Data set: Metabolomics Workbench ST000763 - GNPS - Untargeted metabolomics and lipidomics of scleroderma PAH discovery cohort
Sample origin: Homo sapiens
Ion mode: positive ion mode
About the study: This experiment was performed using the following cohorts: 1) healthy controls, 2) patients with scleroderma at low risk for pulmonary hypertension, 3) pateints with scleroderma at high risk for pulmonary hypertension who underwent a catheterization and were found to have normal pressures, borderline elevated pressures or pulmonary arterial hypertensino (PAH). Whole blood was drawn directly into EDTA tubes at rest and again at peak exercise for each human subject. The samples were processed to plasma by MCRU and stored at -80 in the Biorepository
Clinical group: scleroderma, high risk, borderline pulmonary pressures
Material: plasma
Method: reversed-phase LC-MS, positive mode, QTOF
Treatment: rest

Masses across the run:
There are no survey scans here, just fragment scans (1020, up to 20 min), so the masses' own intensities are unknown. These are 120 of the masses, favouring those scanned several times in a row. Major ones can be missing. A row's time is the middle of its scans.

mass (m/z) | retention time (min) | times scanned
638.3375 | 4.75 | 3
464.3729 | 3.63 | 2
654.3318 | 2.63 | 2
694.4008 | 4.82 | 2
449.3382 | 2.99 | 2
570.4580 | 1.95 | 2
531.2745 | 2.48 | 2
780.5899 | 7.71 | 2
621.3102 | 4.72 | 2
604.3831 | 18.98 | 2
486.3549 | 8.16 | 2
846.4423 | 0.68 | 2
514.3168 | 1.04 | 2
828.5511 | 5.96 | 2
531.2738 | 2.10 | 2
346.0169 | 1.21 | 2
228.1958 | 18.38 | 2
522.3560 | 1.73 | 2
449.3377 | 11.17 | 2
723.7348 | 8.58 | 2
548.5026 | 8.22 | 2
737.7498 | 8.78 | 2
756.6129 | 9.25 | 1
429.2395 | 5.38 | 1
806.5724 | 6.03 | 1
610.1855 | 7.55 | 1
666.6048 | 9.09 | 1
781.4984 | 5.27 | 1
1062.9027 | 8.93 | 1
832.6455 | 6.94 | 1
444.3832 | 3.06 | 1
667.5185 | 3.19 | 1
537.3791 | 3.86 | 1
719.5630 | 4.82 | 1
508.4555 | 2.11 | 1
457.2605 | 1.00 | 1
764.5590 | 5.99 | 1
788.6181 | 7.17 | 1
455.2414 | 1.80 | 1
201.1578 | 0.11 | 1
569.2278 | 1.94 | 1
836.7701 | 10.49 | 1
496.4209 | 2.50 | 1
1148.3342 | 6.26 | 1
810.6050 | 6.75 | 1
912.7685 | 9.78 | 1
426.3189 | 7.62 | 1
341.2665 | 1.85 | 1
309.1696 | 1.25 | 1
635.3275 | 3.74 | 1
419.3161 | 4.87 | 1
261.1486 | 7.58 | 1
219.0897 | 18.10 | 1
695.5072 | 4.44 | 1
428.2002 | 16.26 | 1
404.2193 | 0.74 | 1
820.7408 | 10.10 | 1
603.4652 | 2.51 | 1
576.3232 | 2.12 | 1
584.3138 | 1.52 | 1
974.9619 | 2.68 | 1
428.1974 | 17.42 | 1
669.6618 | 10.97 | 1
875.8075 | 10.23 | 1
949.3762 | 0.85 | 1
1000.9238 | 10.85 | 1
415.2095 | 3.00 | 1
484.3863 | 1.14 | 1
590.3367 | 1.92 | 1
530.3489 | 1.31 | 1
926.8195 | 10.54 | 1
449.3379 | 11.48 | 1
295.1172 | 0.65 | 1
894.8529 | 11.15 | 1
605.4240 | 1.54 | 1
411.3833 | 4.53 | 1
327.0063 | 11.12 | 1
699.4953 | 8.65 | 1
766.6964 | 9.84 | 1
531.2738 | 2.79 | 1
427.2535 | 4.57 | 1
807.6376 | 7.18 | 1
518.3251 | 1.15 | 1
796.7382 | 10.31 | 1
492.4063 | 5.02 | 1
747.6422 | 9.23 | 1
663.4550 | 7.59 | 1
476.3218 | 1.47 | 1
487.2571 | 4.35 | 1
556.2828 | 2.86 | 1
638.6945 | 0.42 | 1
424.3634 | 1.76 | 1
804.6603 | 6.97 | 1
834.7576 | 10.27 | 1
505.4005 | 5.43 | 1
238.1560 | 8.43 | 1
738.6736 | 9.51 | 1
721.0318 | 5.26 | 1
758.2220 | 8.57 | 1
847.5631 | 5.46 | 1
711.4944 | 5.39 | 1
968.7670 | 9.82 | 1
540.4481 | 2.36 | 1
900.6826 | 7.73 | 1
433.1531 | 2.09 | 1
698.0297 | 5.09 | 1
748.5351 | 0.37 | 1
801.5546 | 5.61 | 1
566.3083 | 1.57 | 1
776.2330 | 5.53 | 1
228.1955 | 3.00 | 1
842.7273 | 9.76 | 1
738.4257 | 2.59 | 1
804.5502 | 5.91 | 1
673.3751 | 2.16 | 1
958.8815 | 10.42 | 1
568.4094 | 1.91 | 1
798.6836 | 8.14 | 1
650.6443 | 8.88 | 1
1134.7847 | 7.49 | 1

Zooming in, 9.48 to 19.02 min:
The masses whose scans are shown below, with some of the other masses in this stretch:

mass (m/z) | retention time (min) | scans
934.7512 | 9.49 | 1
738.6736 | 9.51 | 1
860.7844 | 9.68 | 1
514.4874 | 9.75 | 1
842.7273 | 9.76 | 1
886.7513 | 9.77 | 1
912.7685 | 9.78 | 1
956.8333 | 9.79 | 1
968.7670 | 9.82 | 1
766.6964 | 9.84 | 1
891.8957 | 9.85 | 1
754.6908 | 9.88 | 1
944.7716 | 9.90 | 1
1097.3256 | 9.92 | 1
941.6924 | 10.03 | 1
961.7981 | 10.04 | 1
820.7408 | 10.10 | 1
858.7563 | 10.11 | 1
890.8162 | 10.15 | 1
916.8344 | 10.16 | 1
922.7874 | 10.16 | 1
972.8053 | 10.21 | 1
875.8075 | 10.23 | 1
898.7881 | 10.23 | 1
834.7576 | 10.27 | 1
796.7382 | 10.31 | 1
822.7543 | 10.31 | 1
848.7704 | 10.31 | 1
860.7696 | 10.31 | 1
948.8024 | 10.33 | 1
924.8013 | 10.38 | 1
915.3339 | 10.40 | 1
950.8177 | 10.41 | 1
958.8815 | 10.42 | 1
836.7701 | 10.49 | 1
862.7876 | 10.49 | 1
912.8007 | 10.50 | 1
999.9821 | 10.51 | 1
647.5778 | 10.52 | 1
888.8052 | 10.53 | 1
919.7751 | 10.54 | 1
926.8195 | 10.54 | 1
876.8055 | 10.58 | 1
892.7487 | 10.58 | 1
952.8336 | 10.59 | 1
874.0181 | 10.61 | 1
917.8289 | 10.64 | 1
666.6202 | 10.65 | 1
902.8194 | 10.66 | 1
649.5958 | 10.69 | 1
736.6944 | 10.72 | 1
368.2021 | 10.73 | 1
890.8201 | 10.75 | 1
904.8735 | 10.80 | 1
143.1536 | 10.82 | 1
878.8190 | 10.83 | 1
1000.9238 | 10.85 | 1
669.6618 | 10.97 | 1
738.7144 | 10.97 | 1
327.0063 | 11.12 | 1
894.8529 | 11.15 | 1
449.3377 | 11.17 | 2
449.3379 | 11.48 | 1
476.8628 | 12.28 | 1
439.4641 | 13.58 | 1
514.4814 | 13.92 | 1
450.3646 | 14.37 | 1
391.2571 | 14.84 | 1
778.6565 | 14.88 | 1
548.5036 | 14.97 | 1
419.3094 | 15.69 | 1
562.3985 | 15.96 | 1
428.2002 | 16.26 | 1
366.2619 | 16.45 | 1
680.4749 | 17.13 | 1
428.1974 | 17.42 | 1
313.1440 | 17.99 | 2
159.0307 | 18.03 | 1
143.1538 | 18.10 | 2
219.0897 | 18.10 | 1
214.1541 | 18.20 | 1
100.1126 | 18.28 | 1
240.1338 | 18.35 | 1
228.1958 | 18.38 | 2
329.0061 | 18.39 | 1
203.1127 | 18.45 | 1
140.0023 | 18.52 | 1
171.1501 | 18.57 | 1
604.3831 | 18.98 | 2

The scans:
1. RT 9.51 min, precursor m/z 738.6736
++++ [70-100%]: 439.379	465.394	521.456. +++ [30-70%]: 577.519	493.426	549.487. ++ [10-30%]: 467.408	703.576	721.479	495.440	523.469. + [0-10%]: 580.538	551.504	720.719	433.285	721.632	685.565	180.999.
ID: Candidate ion formulas, none certain: C44H88N3O5+ 0.44. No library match.

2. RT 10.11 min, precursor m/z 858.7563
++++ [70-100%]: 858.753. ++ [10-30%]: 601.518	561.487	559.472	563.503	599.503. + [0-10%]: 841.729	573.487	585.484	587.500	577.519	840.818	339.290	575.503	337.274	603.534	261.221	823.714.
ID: triacylglycerol; TG 51:4; C54H96O6; [M+NH4]+.
Peaks:
- m/z 858.753 C54H100NO6+ (precursor)
- m/z 841.729 C54H97O6+
- m/z 823.714 C54H95O5+
- m/z 603.534 C39H71O4+
- m/z 601.518 C39H69O4+
- m/z 599.503 C39H67O4+
- m/z 577.519 C37H69O4+
- m/z 575.503 C37H67O4+
- m/z 573.487 C37H65O4+
- m/z 563.503 C36H67O4+
- m/z 561.487 C36H65O4+
- m/z 559.472 C36H63O4+
- m/z 339.290 C21H39O3+
- m/z 337.274 C21H37O3+
- m/z 261.221 C18H29O+

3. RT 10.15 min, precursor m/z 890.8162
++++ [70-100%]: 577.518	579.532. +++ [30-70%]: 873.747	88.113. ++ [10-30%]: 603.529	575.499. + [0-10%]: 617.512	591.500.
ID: Ion formula C56H108NO6+; adduct and structure open. Class: Glycerolipids.
Peaks:
- m/z 591.500 C37H67O5+
- m/z 579.532 C37H71O4+
- m/z 577.518 C37H69O4+

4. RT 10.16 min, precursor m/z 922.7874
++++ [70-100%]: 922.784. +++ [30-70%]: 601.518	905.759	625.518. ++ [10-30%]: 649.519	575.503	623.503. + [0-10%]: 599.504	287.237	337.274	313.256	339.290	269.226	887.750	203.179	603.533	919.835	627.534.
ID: Lipid: TG 56:7 (C59H100O6, [M+NH4]+). Sum composition; the individual chains are not resolved.
Peaks:
- m/z 922.784 C59H104NO6+ (precursor)
- m/z 905.759 C59H101O6+
- m/z 887.750 C59H99O5+
- m/z 649.519 C43H69O4+
- m/z 627.534 C41H71O4+
- m/z 625.518 C41H69O4+
- m/z 623.503 C41H67O4+
- m/z 603.533 C39H71O4+
- m/z 601.518 C39H69O4+
- m/z 599.504 C39H67O4+
- m/z 575.503 C37H67O4+
- m/z 339.290 C21H39O3+
- m/z 337.274 C21H37O3+
- m/z 287.237 C20H31O+
- m/z 269.226 C20H29+
- m/z 203.179 C15H23+

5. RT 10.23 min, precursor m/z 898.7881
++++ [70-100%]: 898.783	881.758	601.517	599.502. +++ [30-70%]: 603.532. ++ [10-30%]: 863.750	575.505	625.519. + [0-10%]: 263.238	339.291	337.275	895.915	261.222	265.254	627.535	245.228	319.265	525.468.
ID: triacylglycerol; TG 54:5; C57H100O6; [M+NH4]+.
Peaks:
- m/z 898.783 C57H104NO6+ (precursor)
- m/z 881.758 C57H101O6+
- m/z 863.750 C57H99O5+
- m/z 625.519 C41H69O4+
- m/z 603.532 C39H71O4+
- m/z 601.517 C39H69O4+
- m/z 599.502 C39H67O4+
- m/z 575.505 C37H67O4+
- m/z 339.291 C21H39O3+
- m/z 337.275 C21H37O3+
- m/z 265.254 C18H33O+
- m/z 263.238 C18H31O+
- m/z 261.222 C18H29O+

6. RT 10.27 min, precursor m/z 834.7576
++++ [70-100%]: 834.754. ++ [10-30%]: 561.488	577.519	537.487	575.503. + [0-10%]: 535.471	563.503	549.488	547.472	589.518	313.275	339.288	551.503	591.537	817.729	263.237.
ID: Lipid: TG 49:2 (C52H96O6, [M+NH4]+). Only the total of carbons and double bonds is known.
Peaks:
- m/z 834.754 C52H100NO6+ (precursor)
- m/z 591.537 C38H71O4+
- m/z 589.518 C38H69O4+
- m/z 577.519 C37H69O4+
- m/z 575.503 C37H67O4+
- m/z 563.503 C36H67O4+
- m/z 561.488 C36H65O4+
- m/z 551.503 C35H67O4+
- m/z 549.488 C35H65O4+
- m/z 547.472 C35H63O4+
- m/z 537.487 C34H65O4+
- m/z 535.471 C34H63O4+
- m/z 339.288 C21H39O3+
- m/z 313.275 C19H37O3+

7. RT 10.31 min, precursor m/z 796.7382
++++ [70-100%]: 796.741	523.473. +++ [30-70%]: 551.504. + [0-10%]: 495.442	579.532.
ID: Level 3: TG 46:0 | C49H94O6 | [M+NH4]+.
Peaks:
- m/z 796.741 C49H98NO6+ (precursor)
- m/z 579.532 C37H71O4+
- m/z 551.504 C35H67O4+
- m/z 523.473 C33H63O4+
- m/z 495.442 C31H59O4+

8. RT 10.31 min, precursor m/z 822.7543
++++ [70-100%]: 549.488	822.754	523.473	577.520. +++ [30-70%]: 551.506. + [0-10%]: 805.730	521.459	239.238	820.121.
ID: Lipid: TG 48:1 (C51H96O6, [M+NH4]+).
Peaks:
- m/z 822.754 C51H100NO6+ (precursor)
- m/z 805.730 C51H97O6+
- m/z 577.520 C37H69O4+
- m/z 551.506 C35H67O4+
- m/z 549.488 C35H65O4+
- m/z 523.473 C33H63O4+

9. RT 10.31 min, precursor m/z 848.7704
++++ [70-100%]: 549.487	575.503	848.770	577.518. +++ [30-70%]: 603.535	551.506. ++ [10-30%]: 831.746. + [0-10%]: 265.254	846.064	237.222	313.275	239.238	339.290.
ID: Level 3: TG 50:2 | C53H98O6 | [M+NH4]+.
Peaks:
- m/z 848.770 C53H102NO6+ (precursor)
- m/z 831.746 C53H99O6+
- m/z 603.535 C39H71O4+
- m/z 577.518 C37H69O4+
- m/z 575.503 C37H67O4+
- m/z 551.506 C35H67O4+
- m/z 549.487 C35H65O4+
- m/z 265.254 C18H33O+

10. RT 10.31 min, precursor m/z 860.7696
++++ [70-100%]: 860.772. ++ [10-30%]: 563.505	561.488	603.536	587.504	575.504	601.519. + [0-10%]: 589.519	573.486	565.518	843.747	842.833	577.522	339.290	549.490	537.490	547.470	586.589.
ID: triacylglycerol; TG 51:3; C54H98O6; [M+NH4]+.
Peaks:
- m/z 860.772 C54H102NO6+ (precursor)
- m/z 843.747 C54H99O6+
- m/z 603.536 C39H71O4+
- m/z 601.519 C39H69O4+
- m/z 589.519 C38H69O4+
- m/z 587.504 C38H67O4+
- m/z 577.522 C37H69O4+
- m/z 575.504 C37H67O4+
- m/z 573.486 C37H65O4+
- m/z 565.518 C36H69O4+
- m/z 563.505 C36H67O4+
- m/z 561.488 C36H65O4+
- m/z 549.490 C35H65O4+
- m/z 339.290 C21H39O3+

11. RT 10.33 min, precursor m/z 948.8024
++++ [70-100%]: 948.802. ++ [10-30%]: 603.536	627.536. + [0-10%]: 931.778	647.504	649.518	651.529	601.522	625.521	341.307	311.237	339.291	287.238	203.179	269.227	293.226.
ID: [M+NH4]+ of TG 58:8, C61H102O6 (rule-based lipid annotation).
Peaks:
- m/z 948.802 C61H106NO6+ (precursor)
- m/z 931.778 C61H103O6+
- m/z 649.518 C43H69O4+
- m/z 647.504 C43H67O4+
- m/z 627.536 C41H71O4+
- m/z 625.521 C41H69O4+
- m/z 603.536 C39H71O4+
- m/z 601.522 C39H69O4+
- m/z 341.307 C21H41O3+
- m/z 339.291 C21H39O3+
- m/z 311.237 C22H31O+

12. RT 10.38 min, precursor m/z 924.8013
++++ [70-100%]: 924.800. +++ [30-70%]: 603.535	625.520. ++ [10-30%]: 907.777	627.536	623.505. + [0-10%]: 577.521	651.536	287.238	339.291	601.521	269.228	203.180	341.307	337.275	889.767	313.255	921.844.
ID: Lipid: TG 56:6 (C59H102O6, [M+NH4]+).
Peaks:
- m/z 924.800 C59H106NO6+ (precursor)
- m/z 907.777 C59H103O6+
- m/z 651.536 C43H71O4+
- m/z 627.536 C41H71O4+
- m/z 625.520 C41H69O4+
- m/z 623.505 C41H67O4+
- m/z 603.535 C39H71O4+
- m/z 601.521 C39H69O4+
- m/z 577.521 C37H69O4+
- m/z 341.307 C21H41O3+
- m/z 339.291 C21H39O3+
- m/z 337.275 C21H37O3+
- m/z 287.238 C20H31O+
- m/z 269.228 C20H29+
- m/z 203.180 C15H23+

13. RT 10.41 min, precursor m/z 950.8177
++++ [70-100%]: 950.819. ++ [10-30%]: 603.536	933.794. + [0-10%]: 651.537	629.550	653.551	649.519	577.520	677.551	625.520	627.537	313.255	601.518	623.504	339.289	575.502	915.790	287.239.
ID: Lipid: TG 58:7 (C61H104O6, [M+NH4]+).
Peaks:
- m/z 950.819 C61H108NO6+ (precursor)
- m/z 933.794 C61H105O6+
- m/z 677.551 C45H73O4+
- m/z 653.551 C43H73O4+
- m/z 651.537 C43H71O4+
- m/z 649.519 C43H69O4+
- m/z 629.550 C41H73O4+
- m/z 627.537 C41H71O4+
- m/z 625.520 C41H69O4+
- m/z 623.504 C41H67O4+
- m/z 603.536 C39H71O4+
- m/z 601.518 C39H69O4+
- m/z 577.520 C37H69O4+
- m/z 575.502 C37H67O4+
- m/z 339.289 C21H39O3+
- m/z 313.255 C22H33O+

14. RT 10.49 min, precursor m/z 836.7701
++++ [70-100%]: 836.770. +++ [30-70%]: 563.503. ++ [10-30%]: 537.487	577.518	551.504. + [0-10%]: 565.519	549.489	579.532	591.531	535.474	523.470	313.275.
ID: Level 3: TG 49:1 | C52H98O6 | [M+NH4]+.
Peaks:
- m/z 836.770 C52H102NO6+ (precursor)
- m/z 579.532 C37H71O4+
- m/z 577.518 C37H69O4+
- m/z 565.519 C36H69O4+
- m/z 563.503 C36H67O4+
- m/z 551.504 C35H67O4+
- m/z 549.489 C35H65O4+
- m/z 537.487 C34H65O4+
- m/z 535.474 C34H63O4+
- m/z 523.470 C33H63O4+

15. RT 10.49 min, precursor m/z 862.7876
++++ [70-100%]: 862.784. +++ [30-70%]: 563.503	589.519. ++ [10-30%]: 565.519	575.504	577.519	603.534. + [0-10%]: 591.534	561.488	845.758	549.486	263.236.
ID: [M+NH4]+ of TG 51:2, C54H100O6 (rule-based lipid annotation).
Peaks:
- m/z 862.784 C54H104NO6+ (precursor)
- m/z 845.758 C54H101O6+
- m/z 603.534 C39H71O4+
- m/z 591.534 C38H71O4+
- m/z 589.519 C38H69O4+
- m/z 577.519 C37H69O4+
- m/z 575.504 C37H67O4+
- m/z 565.519 C36H69O4+
- m/z 563.503 C36H67O4+
- m/z 561.488 C36H65O4+

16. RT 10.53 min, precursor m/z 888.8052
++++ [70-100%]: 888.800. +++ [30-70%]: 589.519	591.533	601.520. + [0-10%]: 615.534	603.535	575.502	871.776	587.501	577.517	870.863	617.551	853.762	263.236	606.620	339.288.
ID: Level 3: TG 53:3 | C56H102O6 | [M+NH4]+. Sum composition; the individual chains are not resolved.
Peaks:
- m/z 888.800 C56H106NO6+ (precursor)
- m/z 871.776 C56H103O6+
- m/z 615.534 C40H71O4+
- m/z 603.535 C39H71O4+
- m/z 601.520 C39H69O4+
- m/z 591.533 C38H71O4+
- m/z 589.519 C38H69O4+
- m/z 587.501 C38H67O4+
- m/z 577.517 C37H69O4+
- m/z 575.502 C37H67O4+

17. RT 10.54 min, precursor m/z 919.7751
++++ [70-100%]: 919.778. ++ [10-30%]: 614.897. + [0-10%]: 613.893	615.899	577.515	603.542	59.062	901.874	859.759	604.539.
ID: Ion formula C58H104NaO6+; adduct and structure open. Another ion of the same compound would help confirm this.

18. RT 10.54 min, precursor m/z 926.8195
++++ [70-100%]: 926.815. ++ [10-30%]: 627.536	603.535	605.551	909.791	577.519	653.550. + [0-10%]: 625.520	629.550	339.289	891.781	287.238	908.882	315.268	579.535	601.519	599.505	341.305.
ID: triacylglycerol; TG 56:5; C59H104O6; [M+NH4]+.
Peaks:
- m/z 926.815 C59H108NO6+ (precursor)
- m/z 909.791 C59H105O6+
- m/z 891.781 C59H103O5+
- m/z 653.550 C43H73O4+
- m/z 629.550 C41H73O4+
- m/z 627.536 C41H71O4+
- m/z 625.520 C41H69O4+
- m/z 605.551 C39H73O4+
- m/z 603.535 C39H71O4+
- m/z 601.519 C39H69O4+
- m/z 599.505 C39H67O4+
- m/z 579.535 C37H71O4+
- m/z 577.519 C37H69O4+
- m/z 341.305 C21H41O3+
- m/z 339.289 C21H39O3+
- m/z 315.268 C22H35O+
- m/z 287.238 C20H31O+

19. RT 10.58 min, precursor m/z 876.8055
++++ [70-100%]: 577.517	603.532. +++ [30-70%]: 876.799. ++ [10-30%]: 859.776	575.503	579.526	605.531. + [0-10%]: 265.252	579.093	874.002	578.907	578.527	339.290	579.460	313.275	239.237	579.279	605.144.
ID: Lipid: TG 52:2 (C55H102O6, [M+NH4]+).
Peaks:
- m/z 876.799 C55H106NO6+ (precursor)
- m/z 859.776 C55H103O6+
- m/z 603.532 C39H71O4+
- m/z 577.517 C37H69O4+
- m/z 575.503 C37H67O4+
- m/z 339.290 C21H39O3+
- m/z 265.252 C18H33O+

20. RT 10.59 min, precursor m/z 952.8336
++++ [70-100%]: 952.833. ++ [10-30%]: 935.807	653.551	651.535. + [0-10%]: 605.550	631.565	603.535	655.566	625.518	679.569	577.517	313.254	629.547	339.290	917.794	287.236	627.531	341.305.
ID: Level 3: TG 58:6 | C61H106O6 | [M+NH4]+.
Peaks:
- m/z 952.833 C61H110NO6+ (precursor)
- m/z 935.807 C61H107O6+
- m/z 917.794 C61H105O5+
- m/z 679.569 C45H75O4+
- m/z 655.566 C43H75O4+
- m/z 653.551 C43H73O4+
- m/z 651.535 C43H71O4+
- m/z 631.565 C41H75O4+
- m/z 629.547 C41H73O4+
- m/z 625.518 C41H69O4+
- m/z 605.550 C39H73O4+
- m/z 603.535 C39H71O4+
- m/z 577.517 C37H69O4+
- m/z 341.305 C21H41O3+
- m/z 339.290 C21H39O3+
- m/z 313.254 C22H33O+
- m/z 287.236 C20H31O+

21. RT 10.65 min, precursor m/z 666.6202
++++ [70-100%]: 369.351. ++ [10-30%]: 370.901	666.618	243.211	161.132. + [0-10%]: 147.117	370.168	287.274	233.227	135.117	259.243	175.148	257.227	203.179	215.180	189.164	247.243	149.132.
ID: Fragments are those of a cholesteryl ester. Mass fits CE 18:2, C45H76O2, as [M+NH4]+.
Peaks:
- m/z 666.618 C45H80NO2+ (precursor)
- m/z 369.351 C27H45+
- m/z 287.274 C21H35+
- m/z 259.243 C19H31+
- m/z 257.227 C19H29+
- m/z 247.243 C18H31+
- m/z 243.211 C18H27+
- m/z 233.227 C17H29+
- m/z 215.180 C16H23+
- m/z 203.179 C15H23+
- m/z 189.164 C14H21+
- m/z 175.148 C13H19+
- m/z 161.132 C12H17+
- m/z 149.132 C11H17+
- m/z 147.117 C11H15+
- m/z 135.117 C10H15+

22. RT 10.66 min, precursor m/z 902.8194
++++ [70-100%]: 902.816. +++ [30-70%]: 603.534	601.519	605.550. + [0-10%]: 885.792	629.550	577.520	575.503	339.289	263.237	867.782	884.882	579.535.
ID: Lipid: TG 54:3 (C57H104O6, [M+NH4]+).
Peaks:
- m/z 902.816 C57H108NO6+ (precursor)
- m/z 885.792 C57H105O6+
- m/z 629.550 C41H73O4+
- m/z 605.550 C39H73O4+
- m/z 603.534 C39H71O4+
- m/z 601.519 C39H69O4+
- m/z 577.520 C37H69O4+

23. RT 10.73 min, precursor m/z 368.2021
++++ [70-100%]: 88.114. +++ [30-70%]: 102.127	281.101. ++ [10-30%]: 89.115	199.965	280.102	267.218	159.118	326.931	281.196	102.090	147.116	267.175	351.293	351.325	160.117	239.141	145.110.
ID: By mass alone: 159.118 C12H15+, 102.127 C6H16N+. No formula scored well. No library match.

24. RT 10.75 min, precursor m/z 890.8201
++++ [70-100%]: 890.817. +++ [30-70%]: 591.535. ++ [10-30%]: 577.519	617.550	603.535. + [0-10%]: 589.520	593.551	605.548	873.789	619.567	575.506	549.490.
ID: Level 3: TG 53:2 | C56H104O6 | [M+NH4]+.
Peaks:
- m/z 890.817 C56H108NO6+ (precursor)
- m/z 873.789 C56H105O6+
- m/z 617.550 C40H73O4+
- m/z 605.548 C39H73O4+
- m/z 603.535 C39H71O4+
- m/z 593.551 C38H73O4+
- m/z 591.535 C38H71O4+
- m/z 589.520 C38H69O4+
- m/z 577.519 C37H69O4+

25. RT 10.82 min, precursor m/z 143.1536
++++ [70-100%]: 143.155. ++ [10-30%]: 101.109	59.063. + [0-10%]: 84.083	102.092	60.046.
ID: Best ion formula, uncertain: C8H19N2+. This spectrum alone may not be enough to confirm it.

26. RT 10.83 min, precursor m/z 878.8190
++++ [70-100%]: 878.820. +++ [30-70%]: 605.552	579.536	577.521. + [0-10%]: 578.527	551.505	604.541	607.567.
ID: Lipid: TG 52:1 (C55H104O6, [M+NH4]+).
Peaks:
- m/z 878.820 C55H108NO6+ (precursor)
- m/z 605.552 C39H73O4+
- m/z 579.536 C37H71O4+
- m/z 577.521 C37H69O4+

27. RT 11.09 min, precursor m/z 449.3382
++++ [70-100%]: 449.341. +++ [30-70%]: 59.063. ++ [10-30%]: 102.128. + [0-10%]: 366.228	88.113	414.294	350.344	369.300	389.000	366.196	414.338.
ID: By mass alone: 102.128 C6H16N+, 88.113 C5H14N+. No formula scored well. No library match.

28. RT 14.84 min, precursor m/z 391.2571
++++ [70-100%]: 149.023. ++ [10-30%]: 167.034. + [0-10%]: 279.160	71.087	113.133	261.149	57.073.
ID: Candidate ion formulas, none certain: C22H35N2O4+ 0.11. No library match.

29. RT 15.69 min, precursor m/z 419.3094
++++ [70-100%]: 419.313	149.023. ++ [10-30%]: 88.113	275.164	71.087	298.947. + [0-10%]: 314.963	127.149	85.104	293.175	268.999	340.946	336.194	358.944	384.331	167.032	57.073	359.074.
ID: By mass alone: 127.149 C9H19+, 88.113 C5H14N+. No formula scored well. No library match.

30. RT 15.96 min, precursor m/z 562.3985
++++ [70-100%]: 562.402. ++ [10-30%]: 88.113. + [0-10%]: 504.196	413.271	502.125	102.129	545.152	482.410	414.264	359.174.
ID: By mass alone: 102.129 C6H16N+, 88.113 C5H14N+. No formula scored well. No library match.

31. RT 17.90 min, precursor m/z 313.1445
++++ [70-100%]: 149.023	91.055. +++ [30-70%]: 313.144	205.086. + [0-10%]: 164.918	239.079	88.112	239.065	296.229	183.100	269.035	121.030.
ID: [M+H]+ of C19H20O4; probably Benzyl butyl phthalate, CCCCOC(=O)c1ccccc1C(=O)OCc1ccccc1 or a near isomer. Class: Benzene and substituted derivatives.
Possible structures for C19H20O4 [M+H]+ (probability):
- Benzyl butyl phthalate, CCCCOC(=O)c1ccccc1C(=O)OCc1ccccc1 (0.45)
- not listed (0.55)
Peaks:
- m/z 313.144 C19H21O4+ (precursor)
- m/z 205.086 C12H13O3+
- m/z 149.023 C8H5O3+
- m/z 91.055 C7H7+

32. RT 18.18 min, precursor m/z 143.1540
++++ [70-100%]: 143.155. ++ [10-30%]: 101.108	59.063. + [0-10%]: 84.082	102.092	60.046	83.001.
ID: C8H19N2+; most likely C8H18N2 as [M+H]+. No structure assigned.

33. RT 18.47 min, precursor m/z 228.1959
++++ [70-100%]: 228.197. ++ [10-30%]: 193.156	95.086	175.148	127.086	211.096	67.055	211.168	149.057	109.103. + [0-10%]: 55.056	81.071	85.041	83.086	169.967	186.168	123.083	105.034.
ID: Ion formula C13H26NO2+; adduct and structure open.

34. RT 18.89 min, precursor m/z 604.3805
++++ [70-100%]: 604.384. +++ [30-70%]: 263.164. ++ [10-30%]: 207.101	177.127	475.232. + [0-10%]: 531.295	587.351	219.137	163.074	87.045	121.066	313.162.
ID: Tentatively Cc1cc(CCC(=O)OCCOCCOCCOC(=O)CCc2cc(C)c(O)c(C(C)(C)C)c2)cc(C(C)(C)C)c1O (C34H50O8, [M+NH4]+). Class: Benzene and substituted derivatives.
Possible structures for C34H50O8 [M+NH4]+ (probability):
- Cc1cc(CCC(=O)OCCOCCOCCOC(=O)CCc2cc(C)c(O)c(C(C)(C)C)c2)cc(C(C)(C)C)c1O (0.68)
- Cc1cc(O)c(C(C)(C)C)cc1CCC(=O)OCCOCCOCCOC(=O)CCc1cc(C(C)(C)C)c(O)cc1C (0.05)
- not listed (0.27)
Peaks:
- m/z 604.384 C34H54NO8+ (precursor)
- m/z 531.295 C30H43O8+
- m/z 475.232 C26H35O8+
- m/z 263.164 C16H23O3+
- m/z 219.137 C14H19O2+
- m/z 207.101 C12H15O3+
- m/z 177.127 C12H17O+

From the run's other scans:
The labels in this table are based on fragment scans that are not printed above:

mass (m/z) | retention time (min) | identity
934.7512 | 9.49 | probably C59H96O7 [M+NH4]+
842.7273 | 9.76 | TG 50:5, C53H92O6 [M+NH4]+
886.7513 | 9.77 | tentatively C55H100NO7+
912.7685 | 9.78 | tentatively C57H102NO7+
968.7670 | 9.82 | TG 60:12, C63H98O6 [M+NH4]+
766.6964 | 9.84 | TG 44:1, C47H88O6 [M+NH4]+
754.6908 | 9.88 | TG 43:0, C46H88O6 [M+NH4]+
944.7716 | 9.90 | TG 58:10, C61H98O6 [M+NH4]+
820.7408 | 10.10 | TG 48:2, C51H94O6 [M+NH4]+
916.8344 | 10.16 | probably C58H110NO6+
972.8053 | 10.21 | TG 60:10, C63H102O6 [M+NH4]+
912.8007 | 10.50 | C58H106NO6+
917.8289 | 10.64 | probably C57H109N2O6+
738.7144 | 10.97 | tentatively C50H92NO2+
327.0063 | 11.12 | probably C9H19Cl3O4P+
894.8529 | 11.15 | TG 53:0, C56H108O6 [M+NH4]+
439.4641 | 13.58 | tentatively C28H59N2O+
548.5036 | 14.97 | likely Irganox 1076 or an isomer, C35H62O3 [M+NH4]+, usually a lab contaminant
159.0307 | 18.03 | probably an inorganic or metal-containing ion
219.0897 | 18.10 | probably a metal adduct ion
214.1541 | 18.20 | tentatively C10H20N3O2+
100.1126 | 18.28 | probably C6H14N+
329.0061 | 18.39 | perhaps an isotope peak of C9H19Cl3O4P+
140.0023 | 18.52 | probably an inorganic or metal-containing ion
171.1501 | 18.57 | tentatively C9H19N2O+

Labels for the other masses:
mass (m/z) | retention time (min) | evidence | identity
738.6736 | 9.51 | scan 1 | unknown
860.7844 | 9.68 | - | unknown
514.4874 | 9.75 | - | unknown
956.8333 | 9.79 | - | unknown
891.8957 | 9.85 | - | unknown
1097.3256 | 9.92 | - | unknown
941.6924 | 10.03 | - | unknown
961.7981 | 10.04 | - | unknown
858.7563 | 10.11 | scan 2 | TG 51:4, C54H96O6 [M+NH4]+
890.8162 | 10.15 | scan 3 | C56H108NO6+
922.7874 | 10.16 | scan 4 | TG 56:7, C59H100O6 [M+NH4]+
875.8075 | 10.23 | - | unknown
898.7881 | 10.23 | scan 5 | TG 54:5, C57H100O6 [M+NH4]+
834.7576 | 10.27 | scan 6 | TG 49:2, C52H96O6 [M+NH4]+
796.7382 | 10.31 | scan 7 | TG 46:0, C49H94O6 [M+NH4]+
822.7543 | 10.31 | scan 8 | TG 48:1, C51H96O6 [M+NH4]+
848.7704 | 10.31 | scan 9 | TG 50:2, C53H98O6 [M+NH4]+
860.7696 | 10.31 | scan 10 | TG 51:3, C54H98O6 [M+NH4]+
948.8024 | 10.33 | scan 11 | TG 58:8, C61H102O6 [M+NH4]+
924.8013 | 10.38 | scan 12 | TG 56:6, C59H102O6 [M+NH4]+
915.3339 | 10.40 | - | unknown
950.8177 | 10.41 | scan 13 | TG 58:7, C61H104O6 [M+NH4]+
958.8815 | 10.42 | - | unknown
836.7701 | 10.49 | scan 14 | TG 49:1, C52H98O6 [M+NH4]+
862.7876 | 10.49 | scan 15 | TG 51:2, C54H100O6 [M+NH4]+
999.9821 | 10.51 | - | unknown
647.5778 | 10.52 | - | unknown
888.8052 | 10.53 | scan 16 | TG 53:3, C56H102O6 [M+NH4]+
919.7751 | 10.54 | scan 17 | probably C58H104NaO6+
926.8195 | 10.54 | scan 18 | TG 56:5, C59H104O6 [M+NH4]+
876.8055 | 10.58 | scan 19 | TG 52:2, C55H102O6 [M+NH4]+
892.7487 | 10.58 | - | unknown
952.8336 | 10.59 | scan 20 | TG 58:6, C61H106O6 [M+NH4]+
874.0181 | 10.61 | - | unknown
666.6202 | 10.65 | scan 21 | CE 18:2, C45H76O2 [M+NH4]+
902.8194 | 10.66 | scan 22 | TG 54:3, C57H104O6 [M+NH4]+
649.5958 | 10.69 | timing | probably [M+H]+ of the molecule that gives 666.6202 (CE 18:2)
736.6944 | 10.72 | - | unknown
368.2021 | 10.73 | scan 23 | unknown
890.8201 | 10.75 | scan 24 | TG 53:2, C56H104O6 [M+NH4]+
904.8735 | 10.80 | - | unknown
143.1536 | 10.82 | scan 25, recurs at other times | tentatively C8H19N2+ (perhaps background, or a peak's tail)
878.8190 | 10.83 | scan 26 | TG 52:1, C55H104O6 [M+NH4]+
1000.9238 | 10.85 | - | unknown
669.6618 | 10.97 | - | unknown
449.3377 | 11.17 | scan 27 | unknown
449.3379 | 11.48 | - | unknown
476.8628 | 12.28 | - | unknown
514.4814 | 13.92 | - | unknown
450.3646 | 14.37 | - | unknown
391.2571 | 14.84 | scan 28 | unknown
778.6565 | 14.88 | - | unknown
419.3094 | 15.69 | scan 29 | unknown
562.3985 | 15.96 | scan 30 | unknown
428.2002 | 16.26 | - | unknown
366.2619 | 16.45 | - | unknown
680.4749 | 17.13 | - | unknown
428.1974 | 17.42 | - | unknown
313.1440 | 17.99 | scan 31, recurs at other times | likely Benzyl butyl phthalate or an isomer, C19H20O4 [M+H]+, usually a lab contaminant (perhaps background, or a peak's tail)
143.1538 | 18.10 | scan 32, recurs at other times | probably C8H18N2 [M+H]+ (perhaps background, or a peak's tail)
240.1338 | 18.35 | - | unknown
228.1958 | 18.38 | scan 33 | probably C13H26NO2+
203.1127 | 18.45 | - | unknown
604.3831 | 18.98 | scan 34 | tentatively Cc1cc(CCC(=O)OCCOCCOCCOC(=O)CCc2cc(C)c(O)c(C(C)(C)C)c2)cc(C(C)(C)C)c1O, C34H50O8 [M+NH4]+, usually a lab contaminant

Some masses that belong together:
- At 10.65 min, 2 masses probably come from one molecule, CE 18:2 (C45H76O2): 666.6202 [M+NH4]+ and 649.5958 [M+H]+.